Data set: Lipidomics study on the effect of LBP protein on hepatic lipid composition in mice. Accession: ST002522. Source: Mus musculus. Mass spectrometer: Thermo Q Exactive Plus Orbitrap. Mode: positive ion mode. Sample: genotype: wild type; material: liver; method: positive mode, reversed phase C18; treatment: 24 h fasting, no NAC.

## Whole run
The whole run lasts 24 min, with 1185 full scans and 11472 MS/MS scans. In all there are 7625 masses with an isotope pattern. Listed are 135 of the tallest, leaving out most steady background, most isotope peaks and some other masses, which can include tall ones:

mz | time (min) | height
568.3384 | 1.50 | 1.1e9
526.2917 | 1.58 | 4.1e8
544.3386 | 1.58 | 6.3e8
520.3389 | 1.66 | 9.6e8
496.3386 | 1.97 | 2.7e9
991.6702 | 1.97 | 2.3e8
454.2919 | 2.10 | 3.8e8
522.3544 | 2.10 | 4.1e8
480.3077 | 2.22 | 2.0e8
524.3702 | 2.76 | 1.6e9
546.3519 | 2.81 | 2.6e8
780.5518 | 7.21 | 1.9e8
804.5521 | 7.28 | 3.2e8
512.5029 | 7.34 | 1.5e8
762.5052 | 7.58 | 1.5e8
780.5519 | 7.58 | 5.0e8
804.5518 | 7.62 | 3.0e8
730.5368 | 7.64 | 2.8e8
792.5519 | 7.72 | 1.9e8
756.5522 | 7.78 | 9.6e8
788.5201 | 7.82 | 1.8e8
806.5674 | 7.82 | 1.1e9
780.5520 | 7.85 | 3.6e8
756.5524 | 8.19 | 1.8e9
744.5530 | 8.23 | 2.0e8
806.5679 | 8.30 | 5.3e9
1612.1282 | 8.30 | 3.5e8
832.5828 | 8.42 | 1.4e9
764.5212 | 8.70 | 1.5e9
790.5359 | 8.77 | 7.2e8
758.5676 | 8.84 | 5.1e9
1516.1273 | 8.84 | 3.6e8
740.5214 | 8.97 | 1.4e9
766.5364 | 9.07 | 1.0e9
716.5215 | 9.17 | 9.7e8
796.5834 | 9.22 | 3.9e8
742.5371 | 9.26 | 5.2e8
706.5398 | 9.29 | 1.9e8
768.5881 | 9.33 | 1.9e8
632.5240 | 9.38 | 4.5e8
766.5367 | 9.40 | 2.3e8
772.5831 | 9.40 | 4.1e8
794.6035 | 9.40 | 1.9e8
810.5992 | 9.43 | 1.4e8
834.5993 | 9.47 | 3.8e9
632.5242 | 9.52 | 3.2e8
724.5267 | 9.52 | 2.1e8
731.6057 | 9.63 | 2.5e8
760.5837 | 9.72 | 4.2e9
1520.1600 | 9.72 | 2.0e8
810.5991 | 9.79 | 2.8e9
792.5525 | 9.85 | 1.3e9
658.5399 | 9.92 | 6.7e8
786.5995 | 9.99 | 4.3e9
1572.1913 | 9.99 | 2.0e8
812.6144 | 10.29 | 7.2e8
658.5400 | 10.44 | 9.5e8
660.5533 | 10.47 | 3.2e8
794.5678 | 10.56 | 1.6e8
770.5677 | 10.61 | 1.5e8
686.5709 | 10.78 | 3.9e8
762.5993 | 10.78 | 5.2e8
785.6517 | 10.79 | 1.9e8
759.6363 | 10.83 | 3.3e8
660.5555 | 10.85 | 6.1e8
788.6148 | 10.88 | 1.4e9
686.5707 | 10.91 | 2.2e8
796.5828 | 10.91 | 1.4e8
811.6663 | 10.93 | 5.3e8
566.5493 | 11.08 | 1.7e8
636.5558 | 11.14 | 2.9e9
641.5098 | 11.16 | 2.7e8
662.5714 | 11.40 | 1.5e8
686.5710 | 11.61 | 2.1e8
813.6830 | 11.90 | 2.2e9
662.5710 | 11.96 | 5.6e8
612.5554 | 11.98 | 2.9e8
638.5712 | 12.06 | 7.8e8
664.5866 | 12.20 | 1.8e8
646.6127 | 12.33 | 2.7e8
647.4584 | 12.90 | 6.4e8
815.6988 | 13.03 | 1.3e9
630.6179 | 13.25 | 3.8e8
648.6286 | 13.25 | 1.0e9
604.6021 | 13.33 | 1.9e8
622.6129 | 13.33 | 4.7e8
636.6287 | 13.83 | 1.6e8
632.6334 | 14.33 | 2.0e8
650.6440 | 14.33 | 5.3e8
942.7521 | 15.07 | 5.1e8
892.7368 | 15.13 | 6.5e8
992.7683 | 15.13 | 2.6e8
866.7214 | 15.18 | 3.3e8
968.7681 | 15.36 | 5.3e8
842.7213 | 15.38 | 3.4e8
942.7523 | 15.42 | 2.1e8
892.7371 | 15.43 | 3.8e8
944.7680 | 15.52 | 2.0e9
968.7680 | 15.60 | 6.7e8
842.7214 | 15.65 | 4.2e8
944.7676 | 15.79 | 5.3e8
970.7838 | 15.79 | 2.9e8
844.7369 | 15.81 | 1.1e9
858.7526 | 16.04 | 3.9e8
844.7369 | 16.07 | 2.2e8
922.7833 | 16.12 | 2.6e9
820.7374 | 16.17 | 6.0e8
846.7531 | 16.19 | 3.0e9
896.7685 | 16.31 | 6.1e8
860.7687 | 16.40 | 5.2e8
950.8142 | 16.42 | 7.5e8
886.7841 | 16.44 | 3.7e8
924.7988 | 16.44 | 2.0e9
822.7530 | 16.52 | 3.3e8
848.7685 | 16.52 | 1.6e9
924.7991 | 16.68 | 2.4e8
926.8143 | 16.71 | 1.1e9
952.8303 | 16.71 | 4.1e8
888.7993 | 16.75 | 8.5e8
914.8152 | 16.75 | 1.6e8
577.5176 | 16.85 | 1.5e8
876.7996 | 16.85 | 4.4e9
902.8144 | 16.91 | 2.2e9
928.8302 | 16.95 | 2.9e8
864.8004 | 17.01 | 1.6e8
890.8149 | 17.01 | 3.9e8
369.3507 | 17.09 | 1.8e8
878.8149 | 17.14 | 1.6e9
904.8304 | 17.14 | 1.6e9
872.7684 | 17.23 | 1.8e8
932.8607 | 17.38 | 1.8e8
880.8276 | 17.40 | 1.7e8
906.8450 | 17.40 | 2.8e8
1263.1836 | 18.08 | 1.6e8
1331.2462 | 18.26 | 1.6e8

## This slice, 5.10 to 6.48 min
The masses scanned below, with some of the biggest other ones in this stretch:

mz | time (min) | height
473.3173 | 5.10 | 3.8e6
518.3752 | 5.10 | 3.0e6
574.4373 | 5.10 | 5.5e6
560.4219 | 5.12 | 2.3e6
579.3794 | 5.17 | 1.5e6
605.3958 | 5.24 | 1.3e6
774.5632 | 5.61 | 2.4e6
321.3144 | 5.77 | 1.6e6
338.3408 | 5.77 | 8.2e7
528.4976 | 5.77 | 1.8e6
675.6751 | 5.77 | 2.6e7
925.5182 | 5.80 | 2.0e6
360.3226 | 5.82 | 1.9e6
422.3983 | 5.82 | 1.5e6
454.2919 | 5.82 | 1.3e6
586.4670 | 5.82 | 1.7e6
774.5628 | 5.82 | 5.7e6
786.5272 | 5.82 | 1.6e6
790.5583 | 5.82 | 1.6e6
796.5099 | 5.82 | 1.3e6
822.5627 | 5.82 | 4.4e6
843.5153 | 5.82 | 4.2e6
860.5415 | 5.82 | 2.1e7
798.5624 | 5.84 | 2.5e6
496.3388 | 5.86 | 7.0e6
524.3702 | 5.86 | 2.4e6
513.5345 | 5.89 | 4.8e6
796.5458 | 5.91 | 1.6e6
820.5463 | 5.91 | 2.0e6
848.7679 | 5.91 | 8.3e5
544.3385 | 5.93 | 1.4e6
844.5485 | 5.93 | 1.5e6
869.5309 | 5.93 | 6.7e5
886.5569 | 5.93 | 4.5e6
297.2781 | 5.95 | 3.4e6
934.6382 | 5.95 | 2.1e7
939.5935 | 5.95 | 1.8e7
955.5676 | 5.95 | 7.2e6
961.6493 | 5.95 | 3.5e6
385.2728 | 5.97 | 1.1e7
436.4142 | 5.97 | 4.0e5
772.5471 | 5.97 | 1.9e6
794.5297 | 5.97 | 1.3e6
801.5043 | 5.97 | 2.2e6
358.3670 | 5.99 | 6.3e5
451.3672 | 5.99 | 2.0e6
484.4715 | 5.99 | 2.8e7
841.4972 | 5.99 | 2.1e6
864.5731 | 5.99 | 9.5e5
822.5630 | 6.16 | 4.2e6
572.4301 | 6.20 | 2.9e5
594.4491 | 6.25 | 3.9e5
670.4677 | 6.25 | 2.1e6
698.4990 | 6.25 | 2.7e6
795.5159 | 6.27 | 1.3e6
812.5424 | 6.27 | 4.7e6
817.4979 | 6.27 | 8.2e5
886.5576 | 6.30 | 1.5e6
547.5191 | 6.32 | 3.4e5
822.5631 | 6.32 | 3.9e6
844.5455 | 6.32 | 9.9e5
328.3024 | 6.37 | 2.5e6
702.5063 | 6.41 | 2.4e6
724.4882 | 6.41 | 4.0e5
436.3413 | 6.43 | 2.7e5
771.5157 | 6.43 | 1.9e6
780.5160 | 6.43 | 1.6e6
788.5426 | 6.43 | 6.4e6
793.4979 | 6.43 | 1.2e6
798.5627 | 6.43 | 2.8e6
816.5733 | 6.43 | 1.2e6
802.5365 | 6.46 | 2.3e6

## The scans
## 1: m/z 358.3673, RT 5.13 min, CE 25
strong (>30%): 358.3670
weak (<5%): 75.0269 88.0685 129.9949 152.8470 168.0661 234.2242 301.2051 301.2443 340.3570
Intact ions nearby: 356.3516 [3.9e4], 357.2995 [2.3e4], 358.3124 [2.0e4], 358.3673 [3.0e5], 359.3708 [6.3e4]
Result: Precursor loses H2O to 340.3570. Best ion formula, uncertain: C22H48NO2+.

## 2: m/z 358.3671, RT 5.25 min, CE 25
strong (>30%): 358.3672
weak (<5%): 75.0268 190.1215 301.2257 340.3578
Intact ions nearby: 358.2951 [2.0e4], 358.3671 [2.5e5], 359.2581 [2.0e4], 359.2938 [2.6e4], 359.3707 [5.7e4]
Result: Precursor loses H2O to 340.3578. The ion is C22H48NO2+.

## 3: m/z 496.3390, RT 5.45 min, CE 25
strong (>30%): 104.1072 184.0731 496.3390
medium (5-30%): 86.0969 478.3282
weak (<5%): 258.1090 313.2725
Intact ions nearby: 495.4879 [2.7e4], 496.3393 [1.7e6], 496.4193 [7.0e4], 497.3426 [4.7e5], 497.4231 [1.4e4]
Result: Fragment formulas: 478.3282 C24H49NO6P+, 184.0731 C5H15NO4P+, 104.1072 C5H14NO+, 86.0969 C5H12N+. LPC 16:0, C24H50NO7P, [M+H]+; lysophosphatidylcholine by its class-specific fragments.

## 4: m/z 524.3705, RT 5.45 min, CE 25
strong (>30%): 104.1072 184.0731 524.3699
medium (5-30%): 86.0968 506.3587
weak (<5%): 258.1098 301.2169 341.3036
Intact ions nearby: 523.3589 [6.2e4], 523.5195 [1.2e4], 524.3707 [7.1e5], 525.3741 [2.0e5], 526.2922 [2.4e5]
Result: Assigned product ions: 184.0731 C5H15NO4P+, 104.1072 C5H14NO+, 86.0968 C5H12N+. Fragments are those of a lysophosphatidylcholine. Mass fits LPC 18:0, C26H54NO7P, as [M+H]+.

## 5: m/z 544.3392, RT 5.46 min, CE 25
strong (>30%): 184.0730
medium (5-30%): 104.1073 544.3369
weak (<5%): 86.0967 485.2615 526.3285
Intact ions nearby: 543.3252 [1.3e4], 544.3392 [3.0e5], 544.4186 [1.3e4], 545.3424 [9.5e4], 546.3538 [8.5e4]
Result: Assigned ions: 184.0730 C5H15NO4P+, 104.1073 C5H14NO+. LPC 20:4, C28H50NO7P, [M+H]+; lysophosphatidylcholine by its class-specific fragments.

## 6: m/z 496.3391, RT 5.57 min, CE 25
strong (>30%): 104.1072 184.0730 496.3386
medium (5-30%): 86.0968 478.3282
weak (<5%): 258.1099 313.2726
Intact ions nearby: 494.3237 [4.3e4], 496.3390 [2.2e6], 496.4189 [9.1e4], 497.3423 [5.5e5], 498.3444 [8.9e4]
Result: Fragment formulas: 478.3282 C24H49NO6P+, 184.0730 C5H15NO4P+, 104.1072 C5H14NO+, 86.0968 C5H12N+. LPC 16:0, C24H50NO7P, [M+H]+; lysophosphatidylcholine by its class-specific fragments.

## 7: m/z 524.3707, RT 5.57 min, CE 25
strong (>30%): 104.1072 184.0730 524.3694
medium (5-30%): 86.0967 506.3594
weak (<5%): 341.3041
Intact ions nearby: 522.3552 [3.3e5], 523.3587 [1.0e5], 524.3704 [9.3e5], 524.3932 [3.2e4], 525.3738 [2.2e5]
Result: Assigned product ions: 506.3594 C26H53NO6P+, 184.0730 C5H15NO4P+, 104.1072 C5H14NO+, 86.0967 C5H12N+. lysophosphatidylcholine; LPC 18:0; C26H54NO7P; [M+H]+. The spectrum gives chain length, not branching or attachment site.

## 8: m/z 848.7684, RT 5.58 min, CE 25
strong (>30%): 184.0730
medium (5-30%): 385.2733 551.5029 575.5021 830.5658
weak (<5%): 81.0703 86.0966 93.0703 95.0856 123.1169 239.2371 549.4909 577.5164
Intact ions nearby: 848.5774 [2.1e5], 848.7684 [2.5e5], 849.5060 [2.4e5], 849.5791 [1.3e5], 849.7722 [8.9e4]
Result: Fragment formulas: 575.5021 C37H67O4+, 551.5029 C35H67O4+, 385.2733 C25H37O3+. [M+NH4]+ of TG 50:2, C53H98O6 (rule-based lipid annotation).

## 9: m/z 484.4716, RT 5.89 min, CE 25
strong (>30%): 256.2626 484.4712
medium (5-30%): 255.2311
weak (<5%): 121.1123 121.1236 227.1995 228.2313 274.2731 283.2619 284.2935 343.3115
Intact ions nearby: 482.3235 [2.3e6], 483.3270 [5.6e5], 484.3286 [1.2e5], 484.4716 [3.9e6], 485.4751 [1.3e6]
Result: Best ion formula, uncertain: C30H62NO3+. This scan alone may not settle the call.

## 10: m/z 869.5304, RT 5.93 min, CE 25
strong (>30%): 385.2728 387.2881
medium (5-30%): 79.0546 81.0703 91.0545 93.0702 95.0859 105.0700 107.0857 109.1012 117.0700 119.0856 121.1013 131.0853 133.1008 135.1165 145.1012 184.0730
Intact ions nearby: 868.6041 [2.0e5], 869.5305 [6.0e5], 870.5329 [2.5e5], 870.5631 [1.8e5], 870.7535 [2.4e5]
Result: Fragment formulas: 133.1008 C10H13+, 119.0856 C9H11+, 95.0859 C7H11+, 93.0702 C7H9+, 91.0545 C7H7+, 81.0703 C6H9+. Best ion formula, uncertain: C50H78O10P+.

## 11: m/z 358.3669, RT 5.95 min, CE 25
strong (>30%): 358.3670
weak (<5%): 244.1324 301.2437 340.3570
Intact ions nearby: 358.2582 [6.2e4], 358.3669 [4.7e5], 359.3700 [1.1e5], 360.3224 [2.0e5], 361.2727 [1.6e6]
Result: Precursor loses H2O to 340.3570. The ion is C22H48NO2+.

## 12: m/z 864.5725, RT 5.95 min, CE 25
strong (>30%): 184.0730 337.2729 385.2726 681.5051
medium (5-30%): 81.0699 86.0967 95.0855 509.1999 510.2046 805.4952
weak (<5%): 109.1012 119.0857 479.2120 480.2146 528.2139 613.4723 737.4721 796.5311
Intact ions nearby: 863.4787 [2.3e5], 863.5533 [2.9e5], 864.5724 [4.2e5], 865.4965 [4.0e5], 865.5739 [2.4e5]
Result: Best ion formula, uncertain: C48H83NO10P+. The call may need more than this one scan.

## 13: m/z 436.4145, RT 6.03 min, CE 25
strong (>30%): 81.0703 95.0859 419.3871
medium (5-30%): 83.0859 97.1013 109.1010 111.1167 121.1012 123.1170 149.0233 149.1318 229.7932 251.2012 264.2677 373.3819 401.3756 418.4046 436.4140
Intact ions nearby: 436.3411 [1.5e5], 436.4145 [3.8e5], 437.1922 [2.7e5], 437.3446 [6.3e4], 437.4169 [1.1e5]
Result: Precursor loses H2O to 418.4046. Fragments: 95.0859 C7H11+, 81.0703 C6H9+. The ion is C28H54NO2+.

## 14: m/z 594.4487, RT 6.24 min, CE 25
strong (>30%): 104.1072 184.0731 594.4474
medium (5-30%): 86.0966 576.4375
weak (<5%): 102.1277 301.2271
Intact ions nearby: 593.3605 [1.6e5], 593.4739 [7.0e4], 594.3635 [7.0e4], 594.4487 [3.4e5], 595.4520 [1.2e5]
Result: lysophosphatidylcholine; LPC 23:0; C31H64NO7P; [M+H]+.

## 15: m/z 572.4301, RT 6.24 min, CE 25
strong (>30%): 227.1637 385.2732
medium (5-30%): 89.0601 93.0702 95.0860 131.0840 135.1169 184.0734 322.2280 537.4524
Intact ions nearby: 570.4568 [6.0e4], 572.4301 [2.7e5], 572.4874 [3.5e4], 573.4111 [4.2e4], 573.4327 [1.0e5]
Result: Assigned product ions: 385.2732 C25H37O3+, 227.1637 C13H23O3+, 135.1169 C10H15+. The ion is C35H58NO5+.

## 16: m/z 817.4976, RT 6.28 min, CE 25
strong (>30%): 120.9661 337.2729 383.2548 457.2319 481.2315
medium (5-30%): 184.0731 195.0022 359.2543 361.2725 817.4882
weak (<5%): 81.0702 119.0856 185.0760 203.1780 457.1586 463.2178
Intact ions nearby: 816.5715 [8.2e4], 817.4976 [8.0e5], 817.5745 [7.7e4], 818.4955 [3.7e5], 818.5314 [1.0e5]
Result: Fragments: 481.2315 C23H39NaO7P+, 457.2319 C21H39NaO7P+. Best ion formula, uncertain: C44H75NaO10P+.

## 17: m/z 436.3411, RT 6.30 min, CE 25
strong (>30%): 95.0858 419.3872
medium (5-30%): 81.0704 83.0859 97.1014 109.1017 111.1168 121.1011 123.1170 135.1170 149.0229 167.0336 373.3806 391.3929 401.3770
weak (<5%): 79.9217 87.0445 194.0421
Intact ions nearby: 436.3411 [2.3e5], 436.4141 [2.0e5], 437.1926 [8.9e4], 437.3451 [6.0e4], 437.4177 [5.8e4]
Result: Best ion formula, uncertain: C26H46NO4+. This scan alone may not settle the call.
Possible structures for C26H42O4 [M+NH4]+ (probability):
- Dinonyl phthalate, CCCCCCCCCOC(=O)c1ccccc1C(=O)OCCCCCCCCC, p=8%
- 2-octadecoxycarbonylbenzoic acid, CCCCCCCCCCCCCCCCCCOC(=O)c1ccccc1C(=O)O, p=5%
- bis(2-ethylheptyl) benzene-1,2-dicarboxylate, CCCCCC(CC)COC(=O)c1ccccc1C(=O)OCC(CC)CCCCC, p=3%
- Octyl decyl phthalate, CCCCCCCCCCOC(=O)c1ccccc1C(=O)OCCCCCCCC, p=3%
- other, p=81%

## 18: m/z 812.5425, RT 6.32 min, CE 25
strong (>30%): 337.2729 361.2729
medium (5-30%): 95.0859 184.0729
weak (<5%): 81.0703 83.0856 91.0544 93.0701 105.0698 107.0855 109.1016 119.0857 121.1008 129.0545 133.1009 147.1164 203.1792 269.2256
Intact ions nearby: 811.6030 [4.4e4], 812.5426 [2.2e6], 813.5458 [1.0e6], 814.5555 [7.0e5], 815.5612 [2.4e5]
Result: Peaks explained: 361.2729 C23H37O3+, 337.2729 C21H37O3+, 184.0729 C5H15NO4P+, 95.0859 C7H11+. Best ion formula, uncertain: C44H79NO10P+.

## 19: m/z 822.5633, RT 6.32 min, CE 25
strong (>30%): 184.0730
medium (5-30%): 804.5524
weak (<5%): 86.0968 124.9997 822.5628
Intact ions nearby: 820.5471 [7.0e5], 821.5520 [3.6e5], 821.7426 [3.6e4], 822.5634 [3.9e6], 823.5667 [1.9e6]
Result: Likely the lipid PC 38:6;O (C46H80NO9P, [M+H]+).

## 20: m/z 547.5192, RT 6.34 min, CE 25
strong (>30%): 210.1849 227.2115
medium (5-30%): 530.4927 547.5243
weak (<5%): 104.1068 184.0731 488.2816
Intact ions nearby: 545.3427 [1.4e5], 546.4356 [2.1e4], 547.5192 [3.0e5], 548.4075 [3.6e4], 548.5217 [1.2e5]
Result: Assigned product ions: 530.4927 C35H64NO2+, 227.2115 C13H27N2O+, 210.1849 C13H24NO+. Precursor ion composition C35H67N2O2+; no structure assigned.

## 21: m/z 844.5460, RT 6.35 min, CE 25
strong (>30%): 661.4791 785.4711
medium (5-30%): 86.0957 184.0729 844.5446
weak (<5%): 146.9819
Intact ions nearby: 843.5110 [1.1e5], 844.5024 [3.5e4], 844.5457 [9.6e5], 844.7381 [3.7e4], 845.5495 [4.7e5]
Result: Comes out with scan 19, and together they fit one molecule, C46H80NO9P, as [M+H]+ there and [M+Na]+ here. Assigned ions: 785.4711 C43H71NaO9P+, 146.9819 C2H5NaO4P+, 86.0957 C5H12N+. Likely the lipid PC 38:6;O (C46H80NO9P, [M+Na]+).

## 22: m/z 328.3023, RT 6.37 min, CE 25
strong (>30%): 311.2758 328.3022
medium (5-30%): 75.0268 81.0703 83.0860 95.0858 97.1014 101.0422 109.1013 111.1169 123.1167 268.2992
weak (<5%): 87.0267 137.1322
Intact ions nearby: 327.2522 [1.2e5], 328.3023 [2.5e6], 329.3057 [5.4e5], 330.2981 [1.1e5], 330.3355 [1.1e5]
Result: Assigned ions: 268.2992 C18H38N+, 109.1013 C8H13+, 101.0422 C5H9S+, 95.0858 C7H11+, 81.0703 C6H9+, 75.0268 C3H7S+. Ion C20H42NS+, likely [M+H]+ of C20H41NS; structure open.
Possible structures for C20H41NS [M+H]+ (probability):
- CCCCCCCCCCCCCCCCCC1NCCS1 (in silico), p=7%
- CCCCCCCCCCCCCCCCC1(C)NCCS1 (in silico), p=4%
- other, p=89%

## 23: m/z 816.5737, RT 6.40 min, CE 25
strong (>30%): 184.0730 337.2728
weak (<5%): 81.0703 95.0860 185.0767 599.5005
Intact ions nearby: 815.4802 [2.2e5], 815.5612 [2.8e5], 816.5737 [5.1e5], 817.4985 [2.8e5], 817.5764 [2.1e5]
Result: The ion is C44H83NO10P+.

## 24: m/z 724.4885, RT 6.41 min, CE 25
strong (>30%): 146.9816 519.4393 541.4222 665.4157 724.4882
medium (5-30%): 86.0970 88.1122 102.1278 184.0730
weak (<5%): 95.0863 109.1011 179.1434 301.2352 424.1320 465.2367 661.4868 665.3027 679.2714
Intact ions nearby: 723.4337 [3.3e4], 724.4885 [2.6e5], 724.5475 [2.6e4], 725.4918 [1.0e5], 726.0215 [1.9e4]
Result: Peaks explained: 665.4157 C35H63NaO8P+, 519.4393 C31H60NaO4+, 146.9816 C2H5NaO4P+, 86.0970 C5H12N+. [M+Na]+ of PC 30:2, C38H72NO8P.

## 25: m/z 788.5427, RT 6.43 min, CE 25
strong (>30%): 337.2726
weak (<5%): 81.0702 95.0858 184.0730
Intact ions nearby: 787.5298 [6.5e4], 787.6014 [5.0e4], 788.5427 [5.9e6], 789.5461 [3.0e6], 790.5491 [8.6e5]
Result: The ion is C42H79NO10P+. This scan alone may not settle the call.

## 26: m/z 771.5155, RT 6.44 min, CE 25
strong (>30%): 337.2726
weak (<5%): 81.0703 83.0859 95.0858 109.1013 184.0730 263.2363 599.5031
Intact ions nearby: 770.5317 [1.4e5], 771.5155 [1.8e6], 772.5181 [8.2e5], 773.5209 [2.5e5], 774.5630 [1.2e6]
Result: Appears at about the same time as scan 25, and together they fit one molecule, C42H75O10P, as [M+NH4]+ there and [M+H]+ here. The ion is then C42H76O10P+.

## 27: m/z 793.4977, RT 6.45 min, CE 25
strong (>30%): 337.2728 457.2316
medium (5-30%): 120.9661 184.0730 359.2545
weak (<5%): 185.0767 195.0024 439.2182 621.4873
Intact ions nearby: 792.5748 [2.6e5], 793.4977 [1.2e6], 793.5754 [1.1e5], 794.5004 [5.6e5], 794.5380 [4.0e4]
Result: Elutes with scan 25, and together they fit one molecule, C42H75O10P, as [M+NH4]+ there and [M+Na]+ here. The ion is then C42H75NaO10P+.

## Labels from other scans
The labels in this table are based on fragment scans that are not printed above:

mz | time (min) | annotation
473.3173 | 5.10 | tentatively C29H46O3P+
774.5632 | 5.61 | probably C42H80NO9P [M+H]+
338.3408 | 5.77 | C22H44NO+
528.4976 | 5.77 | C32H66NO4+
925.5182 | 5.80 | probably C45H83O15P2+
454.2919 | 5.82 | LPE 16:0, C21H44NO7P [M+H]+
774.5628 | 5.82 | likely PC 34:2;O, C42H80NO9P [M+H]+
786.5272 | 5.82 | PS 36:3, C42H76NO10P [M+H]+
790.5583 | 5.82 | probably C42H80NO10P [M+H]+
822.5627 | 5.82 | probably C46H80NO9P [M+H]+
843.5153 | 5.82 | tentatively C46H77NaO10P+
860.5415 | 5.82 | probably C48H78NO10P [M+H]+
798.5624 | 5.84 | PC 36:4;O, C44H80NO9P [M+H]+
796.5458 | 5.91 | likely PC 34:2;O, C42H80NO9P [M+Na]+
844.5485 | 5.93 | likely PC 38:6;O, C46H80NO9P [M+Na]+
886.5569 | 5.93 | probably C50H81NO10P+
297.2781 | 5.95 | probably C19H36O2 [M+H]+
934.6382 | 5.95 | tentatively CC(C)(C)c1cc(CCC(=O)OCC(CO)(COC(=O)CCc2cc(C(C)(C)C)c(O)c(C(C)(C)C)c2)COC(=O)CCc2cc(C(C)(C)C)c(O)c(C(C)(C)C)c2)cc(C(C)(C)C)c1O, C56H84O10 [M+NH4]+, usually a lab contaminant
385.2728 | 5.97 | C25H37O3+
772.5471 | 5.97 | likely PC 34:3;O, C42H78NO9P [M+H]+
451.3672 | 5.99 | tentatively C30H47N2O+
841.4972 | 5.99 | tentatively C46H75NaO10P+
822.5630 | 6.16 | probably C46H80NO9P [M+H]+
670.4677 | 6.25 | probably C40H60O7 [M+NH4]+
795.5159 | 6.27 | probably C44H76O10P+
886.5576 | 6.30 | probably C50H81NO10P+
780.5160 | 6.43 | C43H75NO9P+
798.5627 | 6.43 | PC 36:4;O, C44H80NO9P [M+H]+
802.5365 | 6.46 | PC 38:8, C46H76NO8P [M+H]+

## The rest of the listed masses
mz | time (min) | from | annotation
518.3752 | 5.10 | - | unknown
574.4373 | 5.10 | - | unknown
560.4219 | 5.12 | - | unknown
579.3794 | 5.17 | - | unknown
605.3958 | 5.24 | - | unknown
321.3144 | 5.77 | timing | probably [M+H-NH3]+ of the molecule that gives 338.3408 (C22H43NO)
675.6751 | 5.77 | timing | probably [2M+H]+ of the molecule that gives 338.3408 (C22H43NO)
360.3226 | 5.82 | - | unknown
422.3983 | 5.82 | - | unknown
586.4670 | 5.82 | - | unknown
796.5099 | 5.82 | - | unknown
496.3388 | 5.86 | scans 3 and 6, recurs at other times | LPC 16:0, C24H50NO7P [M+H]+ (perhaps background, or a peak's tail)
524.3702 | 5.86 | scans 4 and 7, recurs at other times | LPC 18:0, C26H54NO7P [M+H]+ (perhaps background, or a peak's tail)
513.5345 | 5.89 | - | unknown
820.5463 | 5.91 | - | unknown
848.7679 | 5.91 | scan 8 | TG 50:2, C53H98O6 [M+NH4]+
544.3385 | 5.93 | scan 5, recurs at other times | LPC 20:4, C28H50NO7P [M+H]+ (perhaps background, or a peak's tail)
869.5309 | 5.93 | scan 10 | tentatively C50H78O10P+
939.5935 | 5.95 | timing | probably [M+Na]+ of the molecule that gives 934.6382 (C56H84O10), usually a lab contaminant
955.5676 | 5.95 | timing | probably [M+K]+ of the molecule that gives 934.6382 (C56H84O10), usually a lab contaminant
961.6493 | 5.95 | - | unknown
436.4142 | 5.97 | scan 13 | C28H54NO2+
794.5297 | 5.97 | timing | probably [M+Na]+ of the molecule that gives 772.5471 (likely PC 34:3;O)
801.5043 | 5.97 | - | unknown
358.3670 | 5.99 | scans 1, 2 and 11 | tentatively C22H48NO2+
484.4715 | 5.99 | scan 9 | tentatively C30H62NO3+
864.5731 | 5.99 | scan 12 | tentatively C48H83NO10P+
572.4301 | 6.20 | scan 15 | C35H58NO5+
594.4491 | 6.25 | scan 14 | LPC 23:0, C31H64NO7P [M+H]+
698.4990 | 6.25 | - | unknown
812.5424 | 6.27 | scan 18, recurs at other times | tentatively C44H79NO10P+ (perhaps background, or a peak's tail)
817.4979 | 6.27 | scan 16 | tentatively C44H75NaO10P+
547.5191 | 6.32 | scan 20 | C35H67N2O2+
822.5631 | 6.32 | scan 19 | likely PC 38:6;O, C46H80NO9P [M+H]+
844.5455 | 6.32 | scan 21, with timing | probably [M+Na]+ of the molecule that gives 822.5631 (likely PC 38:6;O)
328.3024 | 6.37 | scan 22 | probably C20H41NS [M+H]+
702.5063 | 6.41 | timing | probably [M+H]+ of the molecule that gives 724.4882 (PC 30:2)
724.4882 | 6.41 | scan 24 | PC 30:2, C38H72NO8P [M+Na]+
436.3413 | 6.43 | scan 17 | tentatively C26H46NO4+
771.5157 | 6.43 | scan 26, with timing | probably [M+H]+ of the molecule that gives 793.4979 (C42H75O10P)
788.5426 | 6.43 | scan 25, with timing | probably [M+NH4]+ of the molecule that gives 793.4979 (C42H75O10P)
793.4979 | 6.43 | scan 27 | probably C42H75O10P [M+Na]+
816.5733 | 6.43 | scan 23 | probably C44H83NO10P+

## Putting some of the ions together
- At 5.77 min, 3 masses probably come from one molecule, C22H43NO: 338.3408 [M+H]+, 675.6751 [2M+H]+ and 321.3144 [M+H-NH3]+.
- At 5.95 min, 3 masses probably come from one molecule, tentatively CC(C)(C)c1cc(CCC(=O)OCC(CO)(COC(=O)CCc2cc(C(C)(C)C)c(O)c(C(C)(C)C)c2)COC(=O)CCc2cc(C(C)(C)C)c(O)c(C(C)(C)C)c2)cc(C(C)(C)C)c1O (C56H84O10), usually a lab contaminant: 934.6382 [M+NH4]+, 939.5935 [M+Na]+ and 955.5676 [M+K]+.
- At 5.97 min, 2 masses probably come from one molecule, likely PC 34:3;O (C42H78NO9P): 772.5471 [M+H]+ and 794.5297 [M+Na]+.
- At 6.32 min, 2 masses probably come from one molecule, likely PC 38:6;O (C46H80NO9P): 822.5631 [M+H]+ and 844.5455 [M+Na]+.
- At 6.41 min, 2 masses probably come from one molecule, PC 30:2 (C38H72NO8P): 724.4882 [M+Na]+ and 702.5063 [M+H]+.
- At 6.43 min, 3 masses probably come from one molecule, C42H75O10P: 793.4979 [M+Na]+, 771.5157 [M+H]+ and 788.5426 [M+NH4]+.